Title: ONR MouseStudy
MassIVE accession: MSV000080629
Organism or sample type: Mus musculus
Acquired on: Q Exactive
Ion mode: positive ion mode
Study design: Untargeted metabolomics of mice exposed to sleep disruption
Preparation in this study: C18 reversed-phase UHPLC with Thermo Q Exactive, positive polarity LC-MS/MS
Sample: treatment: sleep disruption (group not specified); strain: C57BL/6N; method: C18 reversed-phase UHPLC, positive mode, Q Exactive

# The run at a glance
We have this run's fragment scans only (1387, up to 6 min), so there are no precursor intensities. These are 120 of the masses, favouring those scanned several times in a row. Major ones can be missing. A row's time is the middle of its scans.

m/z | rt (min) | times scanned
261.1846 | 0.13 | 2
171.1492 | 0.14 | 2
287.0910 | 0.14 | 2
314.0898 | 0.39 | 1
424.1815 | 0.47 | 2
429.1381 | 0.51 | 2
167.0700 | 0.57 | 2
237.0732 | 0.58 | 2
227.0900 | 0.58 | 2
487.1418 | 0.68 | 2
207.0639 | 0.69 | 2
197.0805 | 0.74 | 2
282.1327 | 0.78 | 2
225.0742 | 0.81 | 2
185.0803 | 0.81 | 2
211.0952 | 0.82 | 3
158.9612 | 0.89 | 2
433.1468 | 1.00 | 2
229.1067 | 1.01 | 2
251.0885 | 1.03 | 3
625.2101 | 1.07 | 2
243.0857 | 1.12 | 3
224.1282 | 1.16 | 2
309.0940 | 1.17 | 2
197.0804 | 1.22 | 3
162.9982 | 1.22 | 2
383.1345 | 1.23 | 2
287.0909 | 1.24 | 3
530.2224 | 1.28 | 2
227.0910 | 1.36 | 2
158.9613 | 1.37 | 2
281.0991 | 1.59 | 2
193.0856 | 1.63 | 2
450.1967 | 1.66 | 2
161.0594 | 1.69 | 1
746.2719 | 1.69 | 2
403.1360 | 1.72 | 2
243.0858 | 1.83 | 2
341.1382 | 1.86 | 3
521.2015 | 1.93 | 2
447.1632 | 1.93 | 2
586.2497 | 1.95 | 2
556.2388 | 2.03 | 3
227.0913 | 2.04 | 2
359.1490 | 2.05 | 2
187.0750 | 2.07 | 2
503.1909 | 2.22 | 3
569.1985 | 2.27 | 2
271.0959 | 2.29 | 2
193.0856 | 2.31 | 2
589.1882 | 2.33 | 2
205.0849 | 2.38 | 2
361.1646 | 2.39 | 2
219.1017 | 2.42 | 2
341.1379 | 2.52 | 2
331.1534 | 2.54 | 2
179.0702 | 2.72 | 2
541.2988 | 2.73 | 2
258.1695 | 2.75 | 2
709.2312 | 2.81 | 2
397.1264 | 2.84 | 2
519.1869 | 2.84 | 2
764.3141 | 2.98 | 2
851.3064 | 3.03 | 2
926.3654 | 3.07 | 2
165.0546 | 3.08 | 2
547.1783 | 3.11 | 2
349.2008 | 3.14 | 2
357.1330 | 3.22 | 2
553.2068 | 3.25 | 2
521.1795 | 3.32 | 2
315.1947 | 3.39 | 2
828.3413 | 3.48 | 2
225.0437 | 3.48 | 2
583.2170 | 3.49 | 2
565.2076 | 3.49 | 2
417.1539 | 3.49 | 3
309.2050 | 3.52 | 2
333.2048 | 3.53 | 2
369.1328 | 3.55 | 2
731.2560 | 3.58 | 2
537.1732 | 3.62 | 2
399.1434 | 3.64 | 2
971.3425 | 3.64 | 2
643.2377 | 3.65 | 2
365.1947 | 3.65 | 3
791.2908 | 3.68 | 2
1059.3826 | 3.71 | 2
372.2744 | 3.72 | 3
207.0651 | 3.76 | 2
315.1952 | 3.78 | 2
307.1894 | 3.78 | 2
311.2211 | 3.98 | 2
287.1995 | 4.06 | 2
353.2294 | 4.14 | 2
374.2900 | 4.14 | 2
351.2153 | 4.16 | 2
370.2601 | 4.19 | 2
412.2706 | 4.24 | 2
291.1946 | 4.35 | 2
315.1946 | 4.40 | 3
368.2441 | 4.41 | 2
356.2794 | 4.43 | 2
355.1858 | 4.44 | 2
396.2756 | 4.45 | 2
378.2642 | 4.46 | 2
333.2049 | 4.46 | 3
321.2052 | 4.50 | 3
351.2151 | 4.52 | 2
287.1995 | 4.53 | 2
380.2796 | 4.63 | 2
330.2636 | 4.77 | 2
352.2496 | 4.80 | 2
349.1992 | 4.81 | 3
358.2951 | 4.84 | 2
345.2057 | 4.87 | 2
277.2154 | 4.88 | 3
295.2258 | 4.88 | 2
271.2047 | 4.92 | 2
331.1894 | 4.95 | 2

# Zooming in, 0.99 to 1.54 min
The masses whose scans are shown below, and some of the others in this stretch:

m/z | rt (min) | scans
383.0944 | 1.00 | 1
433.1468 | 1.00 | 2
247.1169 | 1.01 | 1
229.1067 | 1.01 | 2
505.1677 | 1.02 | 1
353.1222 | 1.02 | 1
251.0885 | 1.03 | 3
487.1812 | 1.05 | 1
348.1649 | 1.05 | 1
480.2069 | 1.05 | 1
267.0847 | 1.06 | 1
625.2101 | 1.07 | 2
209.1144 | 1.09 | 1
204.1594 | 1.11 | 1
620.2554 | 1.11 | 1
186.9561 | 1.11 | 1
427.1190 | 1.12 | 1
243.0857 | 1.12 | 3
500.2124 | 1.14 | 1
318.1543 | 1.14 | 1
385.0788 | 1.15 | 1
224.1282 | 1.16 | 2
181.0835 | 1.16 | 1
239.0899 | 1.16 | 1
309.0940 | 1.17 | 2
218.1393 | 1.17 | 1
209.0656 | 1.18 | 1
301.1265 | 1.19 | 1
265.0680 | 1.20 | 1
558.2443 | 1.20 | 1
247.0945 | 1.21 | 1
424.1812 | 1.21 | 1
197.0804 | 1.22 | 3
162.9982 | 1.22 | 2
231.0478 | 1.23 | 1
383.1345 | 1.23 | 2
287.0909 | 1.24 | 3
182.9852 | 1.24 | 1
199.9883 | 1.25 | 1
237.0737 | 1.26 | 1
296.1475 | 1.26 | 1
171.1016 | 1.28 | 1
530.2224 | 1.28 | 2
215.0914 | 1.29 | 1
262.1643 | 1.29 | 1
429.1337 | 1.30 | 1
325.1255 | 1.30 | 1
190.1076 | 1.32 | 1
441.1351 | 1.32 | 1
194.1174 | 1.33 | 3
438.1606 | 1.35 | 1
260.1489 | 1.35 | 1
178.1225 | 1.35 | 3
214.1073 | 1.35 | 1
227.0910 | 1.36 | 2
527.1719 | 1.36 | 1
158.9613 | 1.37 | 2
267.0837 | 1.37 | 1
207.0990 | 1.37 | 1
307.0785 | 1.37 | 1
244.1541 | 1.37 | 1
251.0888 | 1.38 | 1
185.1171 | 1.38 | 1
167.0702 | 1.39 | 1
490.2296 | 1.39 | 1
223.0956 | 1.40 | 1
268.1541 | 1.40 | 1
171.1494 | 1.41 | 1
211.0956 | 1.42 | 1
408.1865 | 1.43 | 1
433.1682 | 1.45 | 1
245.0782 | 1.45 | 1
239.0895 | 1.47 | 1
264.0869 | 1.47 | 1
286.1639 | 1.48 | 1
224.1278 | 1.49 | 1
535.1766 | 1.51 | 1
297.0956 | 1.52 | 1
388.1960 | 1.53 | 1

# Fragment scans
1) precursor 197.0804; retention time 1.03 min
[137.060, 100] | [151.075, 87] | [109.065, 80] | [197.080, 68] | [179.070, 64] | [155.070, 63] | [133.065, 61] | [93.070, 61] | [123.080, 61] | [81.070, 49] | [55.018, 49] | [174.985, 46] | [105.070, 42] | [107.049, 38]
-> Ion formula C10H13O4+; adduct and structure open. Confidence 1.00.
Assigned peaks: 197.080: precursor; 179.070: C10H11O3+ (H2O lost); 155.070: C8H11O3+ (C2H2O lost); 151.075: C9H11O2+ (CH2O2 lost); 133.065: C9H9O+ (CH2O2 + H2O lost); 123.080: C8H11O+ (C2H2O3 lost); 109.065: C7H9O+ (C3H4O3 lost); 107.049: C7H7O+ (C3H6O3 lost); 105.070: C8H9+ (C2H4O4 lost); 93.070: C7H9+; 81.070: C6H9+; 55.018: C3H3O+

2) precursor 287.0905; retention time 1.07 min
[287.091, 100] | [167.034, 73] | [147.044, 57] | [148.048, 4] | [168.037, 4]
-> Sakuranetin, C16H14O5, [M+H]+, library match (level 2). SMILES COc1cc(O)c2c(c1)OC(c1ccc(O)cc1)CC2=O Isomers are not excluded.
Assigned peaks: 287.091: precursor; 167.034: C8H7O4+; 147.044: C9H7O2+

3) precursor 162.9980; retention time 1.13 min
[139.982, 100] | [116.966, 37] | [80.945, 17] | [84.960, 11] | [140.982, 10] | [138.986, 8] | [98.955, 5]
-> Likely inorganic or metal-containing ion. Confidence 0.80.

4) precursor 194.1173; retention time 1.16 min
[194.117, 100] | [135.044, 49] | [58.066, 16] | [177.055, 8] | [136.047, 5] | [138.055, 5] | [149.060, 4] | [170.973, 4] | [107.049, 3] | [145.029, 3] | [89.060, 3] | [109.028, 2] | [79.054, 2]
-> Ion formula C11H16NO2+; adduct and structure open. Confidence 1.00.
Structure candidates for C11H16NO2 [M]+, most likely first: (4-carboxyphenyl)methyl-trimethylazanium, C[N+](C)(C)Cc1ccc(C(=O)O)cc1: 15%; none of these: 85%
Assigned peaks: 194.117: precursor; 149.060: C9H9O2+ (C2H7N lost); 138.055: C7H8NO2+ (C4H8 lost); 135.044: C8H7O2+ (C3H9N lost); 109.028: C6H5O2+ (C5H11N lost); 107.049: C7H7O+ (C4H9NO lost); 79.054: C6H7+; 58.066: C3H8N+

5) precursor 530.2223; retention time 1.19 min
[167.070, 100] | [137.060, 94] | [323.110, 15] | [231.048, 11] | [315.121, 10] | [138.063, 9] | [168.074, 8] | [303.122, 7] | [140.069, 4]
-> Ion C24H36NO12+, likely [M+NH4]+ of C24H32O12; structure open. Confidence 0.99.
Assigned peaks: 303.122: C17H19O5+; 167.070: C9H11O3+

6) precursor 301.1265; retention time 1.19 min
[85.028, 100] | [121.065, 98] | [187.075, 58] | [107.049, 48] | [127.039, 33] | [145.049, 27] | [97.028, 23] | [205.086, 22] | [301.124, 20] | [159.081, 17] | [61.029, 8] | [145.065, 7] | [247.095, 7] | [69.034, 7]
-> Ion formula probably C14H21O7+. This scan alone may not settle the call. Confidence 0.54.
Assigned peaks: 247.095: C14H15O4+ (3 H2O lost); 205.086: C12H13O3+; 187.075: C12H11O2+; 159.081: C11H11O+; 145.065: C10H9O+; 145.049: C6H9O4+; 127.039: C6H7O3+; 121.065: C8H9O+; 107.049: C7H7O+; 97.028: C5H5O2+; 85.028: C4H5O2+; 69.034: C4H5O+; 61.029: C2H5O2+

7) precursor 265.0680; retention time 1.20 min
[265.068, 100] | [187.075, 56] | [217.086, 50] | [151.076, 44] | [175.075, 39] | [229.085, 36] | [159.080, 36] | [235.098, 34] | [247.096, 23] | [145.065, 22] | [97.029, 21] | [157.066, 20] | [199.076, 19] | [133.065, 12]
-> Ion formula C11H14NaO6+; adduct and structure open. This ion alone may not settle the call.

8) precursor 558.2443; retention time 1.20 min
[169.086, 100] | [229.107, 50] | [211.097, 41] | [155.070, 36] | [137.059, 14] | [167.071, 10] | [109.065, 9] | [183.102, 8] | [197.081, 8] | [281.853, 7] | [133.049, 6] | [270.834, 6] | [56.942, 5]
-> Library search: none. Ranked ion formulas (unconfirmed): C26H41NO10P+ 0.23; C31H37NNaO7+ 0.09. Fragments with one fitting formula: 155.070 C8H11O3+, 109.065 C7H9O+.

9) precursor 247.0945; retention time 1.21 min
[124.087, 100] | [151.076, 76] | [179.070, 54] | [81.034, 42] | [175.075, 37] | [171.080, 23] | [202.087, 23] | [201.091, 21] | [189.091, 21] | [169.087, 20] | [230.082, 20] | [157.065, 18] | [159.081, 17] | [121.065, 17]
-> Ion formula probably C14H15O4+. This ion alone may not settle the call. Confidence 0.62.
Assigned peaks: 201.091: C13H13O2+ (CH2O2 lost); 189.091: C12H13O2+ (C2H2O2 lost); 179.070: C10H11O3+ (C4H4O lost); 175.075: C11H11O2+ (C3H4O2 lost); 171.080: C12H11O+ (C2H4O3 lost); 159.081: C11H11O+ (C3H4O3 lost); 157.065: C11H9O+ (C3H6O3 lost); 151.076: C9H11O2+ (C5H4O2 lost); 121.065: C8H9O+; 81.034: C5H5O+

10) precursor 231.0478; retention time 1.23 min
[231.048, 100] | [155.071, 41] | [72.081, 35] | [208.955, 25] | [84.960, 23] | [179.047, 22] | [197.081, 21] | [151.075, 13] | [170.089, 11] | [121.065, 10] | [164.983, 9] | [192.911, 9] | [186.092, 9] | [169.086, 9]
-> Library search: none. Formula: undetermined.

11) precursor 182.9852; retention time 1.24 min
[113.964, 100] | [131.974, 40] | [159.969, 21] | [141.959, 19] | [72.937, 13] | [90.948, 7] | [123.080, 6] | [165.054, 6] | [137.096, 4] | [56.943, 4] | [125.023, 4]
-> Likely inorganic or metal-containing ion. Confidence 0.80.

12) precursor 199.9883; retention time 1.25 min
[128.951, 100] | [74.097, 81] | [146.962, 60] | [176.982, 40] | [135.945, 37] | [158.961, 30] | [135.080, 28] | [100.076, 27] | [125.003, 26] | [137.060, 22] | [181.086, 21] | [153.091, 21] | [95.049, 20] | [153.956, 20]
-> Likely inorganic or metal-containing ion. Confidence 0.80.

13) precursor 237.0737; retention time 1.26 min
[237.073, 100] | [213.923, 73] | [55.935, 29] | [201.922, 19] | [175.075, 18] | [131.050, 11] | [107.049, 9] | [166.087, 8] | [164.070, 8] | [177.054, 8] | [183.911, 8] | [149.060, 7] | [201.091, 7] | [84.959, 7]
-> Likely inorganic or metal-containing ion. This scan alone may not settle the call. Confidence 0.78.

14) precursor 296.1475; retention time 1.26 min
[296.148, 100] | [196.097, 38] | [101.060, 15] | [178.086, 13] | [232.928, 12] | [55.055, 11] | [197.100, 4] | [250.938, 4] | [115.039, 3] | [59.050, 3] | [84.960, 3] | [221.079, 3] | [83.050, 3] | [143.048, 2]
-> Ion formula probably C15H22NO5+. Confidence 0.83.
Assigned peaks: 296.148: precursor; 196.097: C10H14NO3+; 178.086: C10H12NO2+; 115.039: C5H7O3+; 101.060: C5H9O2+; 83.050: C5H7O+; 59.050: C3H7O+; 55.055: C4H7+

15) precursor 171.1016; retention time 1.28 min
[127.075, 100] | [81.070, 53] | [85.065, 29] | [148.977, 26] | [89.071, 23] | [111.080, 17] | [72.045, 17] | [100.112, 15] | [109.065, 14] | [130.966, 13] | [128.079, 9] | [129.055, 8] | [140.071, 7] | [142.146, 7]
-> Ion C9H15O3+, likely [M+H]+ of C9H14O3; structure open. Confidence 0.79.
Assigned peaks: 129.055: C6H9O3+ (C3H6 lost); 127.075: C7H11O2+ (C2H4O lost); 111.080: C7H11O+ (C2H4O2 lost); 109.065: C7H9O+ (C2H6O2 lost); 85.065: C5H9O+ (C4H6O2 lost); 81.070: C6H9+ (C3H6O3 lost)

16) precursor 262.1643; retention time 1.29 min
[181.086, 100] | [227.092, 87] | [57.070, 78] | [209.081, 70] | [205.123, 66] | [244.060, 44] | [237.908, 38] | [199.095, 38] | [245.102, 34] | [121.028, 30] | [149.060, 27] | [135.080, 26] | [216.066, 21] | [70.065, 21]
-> Ion formula probably C12H24NO5+. This ion alone may not settle the call.

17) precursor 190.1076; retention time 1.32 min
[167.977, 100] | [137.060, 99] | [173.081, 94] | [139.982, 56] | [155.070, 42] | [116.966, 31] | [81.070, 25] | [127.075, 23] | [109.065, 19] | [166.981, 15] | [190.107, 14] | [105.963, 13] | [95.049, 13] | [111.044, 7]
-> Ion C8H16NO4+, likely [M+NH4]+ of C8H12O4; structure open. Confidence 0.94.
Assigned peaks: 190.107: precursor; 173.081: C8H13O4+ (NH3 lost); 155.070: C8H11O3+ (H2O + NH3 lost); 127.075: C7H11O2+ (CH5NO2 lost); 111.044: C6H7O2+; 109.065: C7H9O+; 95.049: C6H7O+; 81.070: C6H9+

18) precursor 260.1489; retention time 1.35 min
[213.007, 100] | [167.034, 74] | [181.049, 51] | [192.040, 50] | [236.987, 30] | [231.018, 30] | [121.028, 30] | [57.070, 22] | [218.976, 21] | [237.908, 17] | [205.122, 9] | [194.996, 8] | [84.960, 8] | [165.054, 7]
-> Ion formula probably C12H22NO5+. Much of the strong signal is not assigned to this ion.

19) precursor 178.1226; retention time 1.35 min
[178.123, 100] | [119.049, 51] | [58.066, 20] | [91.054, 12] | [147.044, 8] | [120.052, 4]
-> Ion formula C11H16NO+; adduct and structure open. Confidence 1.00. Likely class: Benzene and substituted derivatives.
Structure candidates for C11H16NO [M]+, most likely first: (3-formylphenyl)methyl-trimethylazanium, C[N+](C)(C)Cc1cccc(C=O)c1: 34%; (2-formylphenyl)methyl-trimethylazanium, C[N+](C)(C)Cc1ccccc1C=O: 27%; trimethyl(phenacyl)azanium, C[N+](C)(C)CC(=O)c1ccccc1: 16%; (4-formylphenyl)methyl-trimethylazanium, C[N+](C)(C)Cc1ccc(C=O)cc1: 4%; none of these: 19%
Assigned peaks: 178.123: precursor; 119.049: C8H7O+ (C3H9N lost); 91.054: C7H7+ (C4H9NO lost); 58.066: C3H8N+

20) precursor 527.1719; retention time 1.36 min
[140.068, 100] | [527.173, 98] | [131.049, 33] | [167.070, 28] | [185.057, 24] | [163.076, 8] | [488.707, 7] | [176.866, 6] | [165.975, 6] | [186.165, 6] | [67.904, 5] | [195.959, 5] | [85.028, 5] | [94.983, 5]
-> Ion formula probably C22H32NaO13+. This ion alone may not settle the call.

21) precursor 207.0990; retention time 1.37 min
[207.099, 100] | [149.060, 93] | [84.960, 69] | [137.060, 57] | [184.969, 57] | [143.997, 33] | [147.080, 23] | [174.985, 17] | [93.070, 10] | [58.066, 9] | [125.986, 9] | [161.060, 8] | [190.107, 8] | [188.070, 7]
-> Ion formula C10H16NaO3+; adduct and structure open. This ion alone may not settle the call.

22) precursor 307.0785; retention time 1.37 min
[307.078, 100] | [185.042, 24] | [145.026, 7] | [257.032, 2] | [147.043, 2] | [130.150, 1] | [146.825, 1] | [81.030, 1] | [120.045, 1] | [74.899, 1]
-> Tentatively Helicin, O=Cc1ccccc1OC1OC(CO)C(O)C(O)C1O or a related isomer (C13H16O7, [M+Na]+). Confidence 0.57.
Assigned peaks: 307.078: precursor; 185.042: C6H10NaO5+; 147.043: C9H7O2+; 145.026: C7H6NaO2+

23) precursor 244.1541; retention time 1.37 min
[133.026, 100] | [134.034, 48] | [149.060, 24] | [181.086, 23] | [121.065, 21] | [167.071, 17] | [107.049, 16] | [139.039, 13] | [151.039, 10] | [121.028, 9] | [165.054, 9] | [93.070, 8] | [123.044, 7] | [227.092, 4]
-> Ion formula probably C12H22NO4+. Much of the strong signal is not assigned to this ion.

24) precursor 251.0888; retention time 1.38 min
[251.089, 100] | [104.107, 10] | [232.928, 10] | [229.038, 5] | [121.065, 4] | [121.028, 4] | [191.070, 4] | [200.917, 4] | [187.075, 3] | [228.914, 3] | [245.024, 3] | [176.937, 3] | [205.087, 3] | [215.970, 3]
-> Ion formula C11H16NaO5+; adduct and structure open. This ion alone may not settle the call.

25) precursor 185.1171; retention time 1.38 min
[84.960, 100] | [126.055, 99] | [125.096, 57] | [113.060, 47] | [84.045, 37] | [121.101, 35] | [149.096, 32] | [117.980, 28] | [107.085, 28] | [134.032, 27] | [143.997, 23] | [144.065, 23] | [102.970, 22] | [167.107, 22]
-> Ion formula C10H17O3+; adduct and structure open. This scan alone may not settle the call. Much of the strong signal is not assigned to this ion.

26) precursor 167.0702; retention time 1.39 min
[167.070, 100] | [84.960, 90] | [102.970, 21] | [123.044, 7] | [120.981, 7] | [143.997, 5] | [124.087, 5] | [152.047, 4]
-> Ion formula C9H11O3+; adduct and structure open. This scan alone may not settle the call. Much of the strong signal is not assigned to this ion.

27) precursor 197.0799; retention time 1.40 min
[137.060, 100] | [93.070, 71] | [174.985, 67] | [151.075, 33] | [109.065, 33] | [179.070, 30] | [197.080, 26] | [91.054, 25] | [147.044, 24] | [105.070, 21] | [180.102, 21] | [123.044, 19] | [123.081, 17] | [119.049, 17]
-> Ion C10H13O4+, likely [M+H]+ of C10H12O4; structure open. Confidence 0.84.
Assigned peaks: 197.080: precursor; 179.070: C10H11O3+ (H2O lost); 151.075: C9H11O2+ (CH2O2 lost); 147.044: C9H7O2+; 123.081: C8H11O+ (C2H2O3 lost); 123.044: C7H7O2+ (C3H6O2 lost); 119.049: C8H7O+ (C2H6O3 lost); 109.065: C7H9O+ (C3H4O3 lost); 105.070: C8H9+ (C2H4O4 lost); 93.070: C7H9+; 91.054: C7H7+

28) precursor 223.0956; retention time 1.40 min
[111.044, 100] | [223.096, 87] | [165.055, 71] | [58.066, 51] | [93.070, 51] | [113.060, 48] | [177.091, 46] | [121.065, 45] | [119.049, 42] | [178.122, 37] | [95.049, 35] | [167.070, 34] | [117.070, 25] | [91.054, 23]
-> Ion C12H15O4+, likely [M+H]+ of C12H14O4; structure open. This scan alone may not settle the call. Confidence 0.87.
Structure candidates for C12H14O4 [M+H]+, most likely first: 2-(2,5-dimethyl-3-oxofuran-2-yl)-2,5-dimethylfuran-3-one, CC1=CC(=O)C(C)(C2(C)OC(C)=CC2=O)O1: 7%; 2-(2,5-dioxocyclohexyl)cyclohexane-1,4-dione, O=C1CCC(=O)C(C2CC(=O)CCC2=O)C1: 5%; none of these: 88%
Assigned peaks: 223.096: precursor; 177.091: C11H13O2+ (CH2O2 lost); 167.070: C9H11O3+ (C3H4O lost); 165.055: C9H9O3+ (C3H6O lost); 121.065: C8H9O+; 119.049: C8H7O+; 117.070: C9H9+; 113.060: C6H9O2+; 111.044: C6H7O2+; 95.049: C6H7O+; 93.070: C7H9+; 91.054: C7H7+

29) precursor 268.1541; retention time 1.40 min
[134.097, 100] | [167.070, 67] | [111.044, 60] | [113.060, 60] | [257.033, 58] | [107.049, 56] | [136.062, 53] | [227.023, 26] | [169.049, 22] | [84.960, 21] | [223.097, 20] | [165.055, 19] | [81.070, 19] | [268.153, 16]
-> Ion formula probably C14H22NO4+. This scan alone may not settle the call. Confidence 0.84.
Assigned peaks: 268.153: precursor; 223.097: C12H15O4+ (C2H7N lost); 169.049: C8H9O4+ (C6H13N lost); 167.070: C9H11O3+; 165.055: C9H9O3+; 134.097: C9H12N+; 113.060: C6H9O2+; 111.044: C6H7O2+; 107.049: C7H7O+; 81.070: C6H9+

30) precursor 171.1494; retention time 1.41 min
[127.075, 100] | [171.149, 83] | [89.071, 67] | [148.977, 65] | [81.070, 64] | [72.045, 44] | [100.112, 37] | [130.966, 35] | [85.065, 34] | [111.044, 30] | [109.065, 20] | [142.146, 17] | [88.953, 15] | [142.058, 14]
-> Ion formula probably C9H19N2O+. This scan alone may not settle the call.

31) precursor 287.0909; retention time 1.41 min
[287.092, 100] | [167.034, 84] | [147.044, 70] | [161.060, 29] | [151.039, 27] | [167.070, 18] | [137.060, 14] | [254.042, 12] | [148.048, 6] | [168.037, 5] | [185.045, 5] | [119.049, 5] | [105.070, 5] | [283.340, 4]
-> Likely Sakuranetin, COc1cc(O)c2c(c1)OC(c1ccc(O)cc1)CC2=O (C16H14O5, [M+H]+). Confidence 0.78.
Structure candidates for C16H14O5 [M+H]+, most likely first: Sakuranetin, COc1cc(O)c2c(c1)OC(c1ccc(O)cc1)CC2=O: 78%; Helichrysetin, COc1cc(O)cc(O)c1C(=O)C=Cc1ccc(O)cc1: 5%; COc1cc(O)cc2c1C(=O)CC(c1ccc(O)cc1)O2: 3%; none of these: 14%
Assigned peaks: 287.092: precursor; 185.045: C8H9O5+; 167.070: C9H11O3+; 167.034: C8H7O4+; 161.060: C10H9O2+; 151.039: C8H7O3+; 147.044: C9H7O2+; 119.049: C8H7O+; 105.070: C8H9+

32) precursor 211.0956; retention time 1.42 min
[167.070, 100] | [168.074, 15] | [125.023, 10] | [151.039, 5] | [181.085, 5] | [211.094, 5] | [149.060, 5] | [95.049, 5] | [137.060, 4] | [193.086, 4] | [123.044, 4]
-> Ion formula probably C11H15O4+. This scan alone may not settle the call. Confidence 0.69.
Assigned peaks: 211.094: precursor; 193.086: C11H13O3+ (H2O lost); 181.085: C10H13O3+ (CH2O lost); 167.070: C9H11O3+ (C2H4O lost); 151.039: C8H7O3+ (C3H8O lost); 149.060: C9H9O2+ (C2H6O2 lost); 125.023: C6H5O3+ (C5H10O lost); 123.044: C7H7O2+ (C4H8O2 lost); 95.049: C6H7O+

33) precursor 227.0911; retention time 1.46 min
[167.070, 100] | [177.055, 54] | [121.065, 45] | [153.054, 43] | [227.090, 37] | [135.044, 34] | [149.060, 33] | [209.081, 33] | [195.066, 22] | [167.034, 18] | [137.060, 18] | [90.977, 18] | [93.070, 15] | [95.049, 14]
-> Ion C11H15O5+, likely [M+H]+ of C11H14O5; structure open. Confidence 0.92.
Assigned peaks: 227.090: precursor; 209.081: C11H13O4+ (H2O lost); 195.066: C10H11O4+ (CH4O lost); 177.055: C10H9O3+; 167.070: C9H11O3+ (C2H4O2 lost); 167.034: C8H7O4+ (C3H8O lost); 153.054: C8H9O3+ (C3H6O2 lost); 149.060: C9H9O2+ (C2H6O3 lost); 135.044: C8H7O2+ (C3H8O3 lost); 121.065: C8H9O+; 95.049: C6H7O+; 93.070: C7H9+

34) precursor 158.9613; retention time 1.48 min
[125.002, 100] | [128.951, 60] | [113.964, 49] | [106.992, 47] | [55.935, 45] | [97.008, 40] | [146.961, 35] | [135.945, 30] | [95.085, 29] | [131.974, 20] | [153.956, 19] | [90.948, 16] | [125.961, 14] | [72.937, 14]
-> Likely salt cluster ion. Confidence 0.80.

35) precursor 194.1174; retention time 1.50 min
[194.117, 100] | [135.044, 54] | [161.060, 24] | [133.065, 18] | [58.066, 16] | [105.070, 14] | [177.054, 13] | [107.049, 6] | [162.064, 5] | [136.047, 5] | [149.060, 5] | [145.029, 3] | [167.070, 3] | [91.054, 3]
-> Ion C11H16NO2+, likely [M+H]+ of C11H15NO2; structure open. Confidence 0.80.
Assigned peaks: 194.117: precursor; 149.060: C9H9O2+ (C2H7N lost); 135.044: C8H7O2+ (C3H9N lost); 133.065: C9H9O+ (C2H7NO lost); 107.049: C7H7O+ (C4H9NO lost); 105.070: C8H9+ (C3H7NO2 lost); 91.054: C7H7+; 58.066: C3H8N+

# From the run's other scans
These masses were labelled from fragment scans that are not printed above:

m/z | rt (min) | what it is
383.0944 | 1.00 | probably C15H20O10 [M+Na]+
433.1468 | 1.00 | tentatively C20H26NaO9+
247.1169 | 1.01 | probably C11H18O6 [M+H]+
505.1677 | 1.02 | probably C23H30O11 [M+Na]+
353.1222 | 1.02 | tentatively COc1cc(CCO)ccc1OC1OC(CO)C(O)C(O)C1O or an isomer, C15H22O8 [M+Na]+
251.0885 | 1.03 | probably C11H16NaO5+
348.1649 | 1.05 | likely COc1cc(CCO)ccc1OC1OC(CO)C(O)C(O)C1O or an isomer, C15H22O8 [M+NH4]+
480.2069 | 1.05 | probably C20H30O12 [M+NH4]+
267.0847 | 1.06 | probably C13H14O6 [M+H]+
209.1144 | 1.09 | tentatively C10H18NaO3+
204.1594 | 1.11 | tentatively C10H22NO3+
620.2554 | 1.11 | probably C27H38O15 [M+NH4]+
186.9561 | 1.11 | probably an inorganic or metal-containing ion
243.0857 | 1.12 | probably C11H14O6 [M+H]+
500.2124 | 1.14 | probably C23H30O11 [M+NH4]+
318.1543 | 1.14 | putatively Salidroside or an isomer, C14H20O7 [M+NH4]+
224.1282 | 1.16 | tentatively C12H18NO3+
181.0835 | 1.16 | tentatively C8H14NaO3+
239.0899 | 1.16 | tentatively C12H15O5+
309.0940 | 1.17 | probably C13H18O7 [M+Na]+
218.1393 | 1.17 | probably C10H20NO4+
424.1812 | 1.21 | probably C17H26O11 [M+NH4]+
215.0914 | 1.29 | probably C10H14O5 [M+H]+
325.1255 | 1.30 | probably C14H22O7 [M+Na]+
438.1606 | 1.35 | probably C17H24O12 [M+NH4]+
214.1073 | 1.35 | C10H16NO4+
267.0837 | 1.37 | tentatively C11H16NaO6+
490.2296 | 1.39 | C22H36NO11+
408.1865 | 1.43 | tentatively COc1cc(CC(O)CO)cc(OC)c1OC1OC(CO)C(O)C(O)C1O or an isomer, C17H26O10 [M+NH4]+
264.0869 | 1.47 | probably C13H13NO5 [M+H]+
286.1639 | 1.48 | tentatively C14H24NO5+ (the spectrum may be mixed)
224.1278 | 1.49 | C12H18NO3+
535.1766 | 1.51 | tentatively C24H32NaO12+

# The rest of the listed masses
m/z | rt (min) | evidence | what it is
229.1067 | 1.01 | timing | probably [M+H-H2O]+ of the molecule that gives 247.1169 (C11H18O6)
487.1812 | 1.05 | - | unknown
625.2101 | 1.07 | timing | probably [M+Na]+ of the molecule that gives 620.2554 (C27H38O15)
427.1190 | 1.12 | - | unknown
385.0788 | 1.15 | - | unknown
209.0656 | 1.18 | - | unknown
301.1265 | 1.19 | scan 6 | tentatively C14H21O7+
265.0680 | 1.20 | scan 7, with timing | probably [M+Na]+ of the molecule that gives 243.0857 (C11H14O6)
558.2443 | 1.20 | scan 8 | unknown
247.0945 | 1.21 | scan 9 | tentatively C14H15O4+
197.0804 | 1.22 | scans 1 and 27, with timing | probably [M+H-H2O]+ of the molecule that gives 215.0914 (C10H14O5)
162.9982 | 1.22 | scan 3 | probably an inorganic or metal-containing ion
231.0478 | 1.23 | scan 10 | unknown
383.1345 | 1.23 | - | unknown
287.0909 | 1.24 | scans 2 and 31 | putatively Sakuranetin, C16H14O5 [M+H]+
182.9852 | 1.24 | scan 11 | probably an inorganic or metal-containing ion
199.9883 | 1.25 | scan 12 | probably an inorganic or metal-containing ion
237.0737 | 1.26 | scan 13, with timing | probably [M+Na]+ of the molecule that gives 215.0914 (C10H14O5)
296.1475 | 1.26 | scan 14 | tentatively C15H22NO5+
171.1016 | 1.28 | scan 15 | probably C9H14O3 [M+H]+
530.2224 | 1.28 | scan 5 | probably C24H32O12 [M+NH4]+
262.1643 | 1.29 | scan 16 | tentatively C12H24NO5+
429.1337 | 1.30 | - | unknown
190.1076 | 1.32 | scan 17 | probably C8H12O4 [M+NH4]+
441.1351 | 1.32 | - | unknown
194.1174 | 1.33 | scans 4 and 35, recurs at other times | probably C11H15NO2 [M+H]+ (perhaps background, or a peak's tail)
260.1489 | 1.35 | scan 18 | tentatively C12H22NO5+ (the spectrum may be mixed)
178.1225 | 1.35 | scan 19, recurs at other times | C11H16NO+ (perhaps background, or a peak's tail)
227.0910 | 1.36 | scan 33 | probably C11H14O5 [M+H]+
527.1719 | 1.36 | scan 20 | tentatively C22H32NaO13+
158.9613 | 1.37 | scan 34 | probably a salt cluster ion
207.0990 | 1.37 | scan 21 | probably C10H16NaO3+
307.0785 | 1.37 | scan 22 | tentatively Helicin or an isomer, C13H16O7 [M+Na]+
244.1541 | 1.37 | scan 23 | tentatively C12H22NO4+ (the spectrum may be mixed)
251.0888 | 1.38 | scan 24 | probably C11H16NaO5+
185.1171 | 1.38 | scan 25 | probably C10H17O3+ (the spectrum may be mixed)
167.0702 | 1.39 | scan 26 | probably C9H11O3+ (the spectrum may be mixed)
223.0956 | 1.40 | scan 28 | probably C12H14O4 [M+H]+
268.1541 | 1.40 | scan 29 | tentatively C14H22NO4+
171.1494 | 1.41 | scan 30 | tentatively C9H19N2O+
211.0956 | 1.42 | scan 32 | tentatively C11H15O4+
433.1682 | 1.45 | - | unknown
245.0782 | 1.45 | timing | probably [M+Na]+ of the molecule that gives 223.0956 (C12H14O4)
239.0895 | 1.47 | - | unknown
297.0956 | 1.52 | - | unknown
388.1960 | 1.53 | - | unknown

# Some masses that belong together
- At 1.01 min, 2 masses probably come from one molecule, C11H18O6: 247.1169 [M+H]+ and 229.1067 [M+H-H2O]+.
- At 1.11 min, 2 masses probably come from one molecule, C27H38O15: 620.2554 [M+NH4]+ and 625.2101 [M+Na]+.
- At 1.12 min, 2 masses probably come from one molecule, C11H14O6: 243.0857 [M+H]+ and 265.0680 [M+Na]+.
- At 1.29 min, 3 masses probably come from one molecule, C10H14O5: 215.0914 [M+H]+, 237.0737 [M+Na]+ and 197.0804 [M+H-H2O]+.
- At 1.40 min, 2 masses probably come from one molecule, C12H14O4: 223.0956 [M+H]+ and 245.0782 [M+Na]+.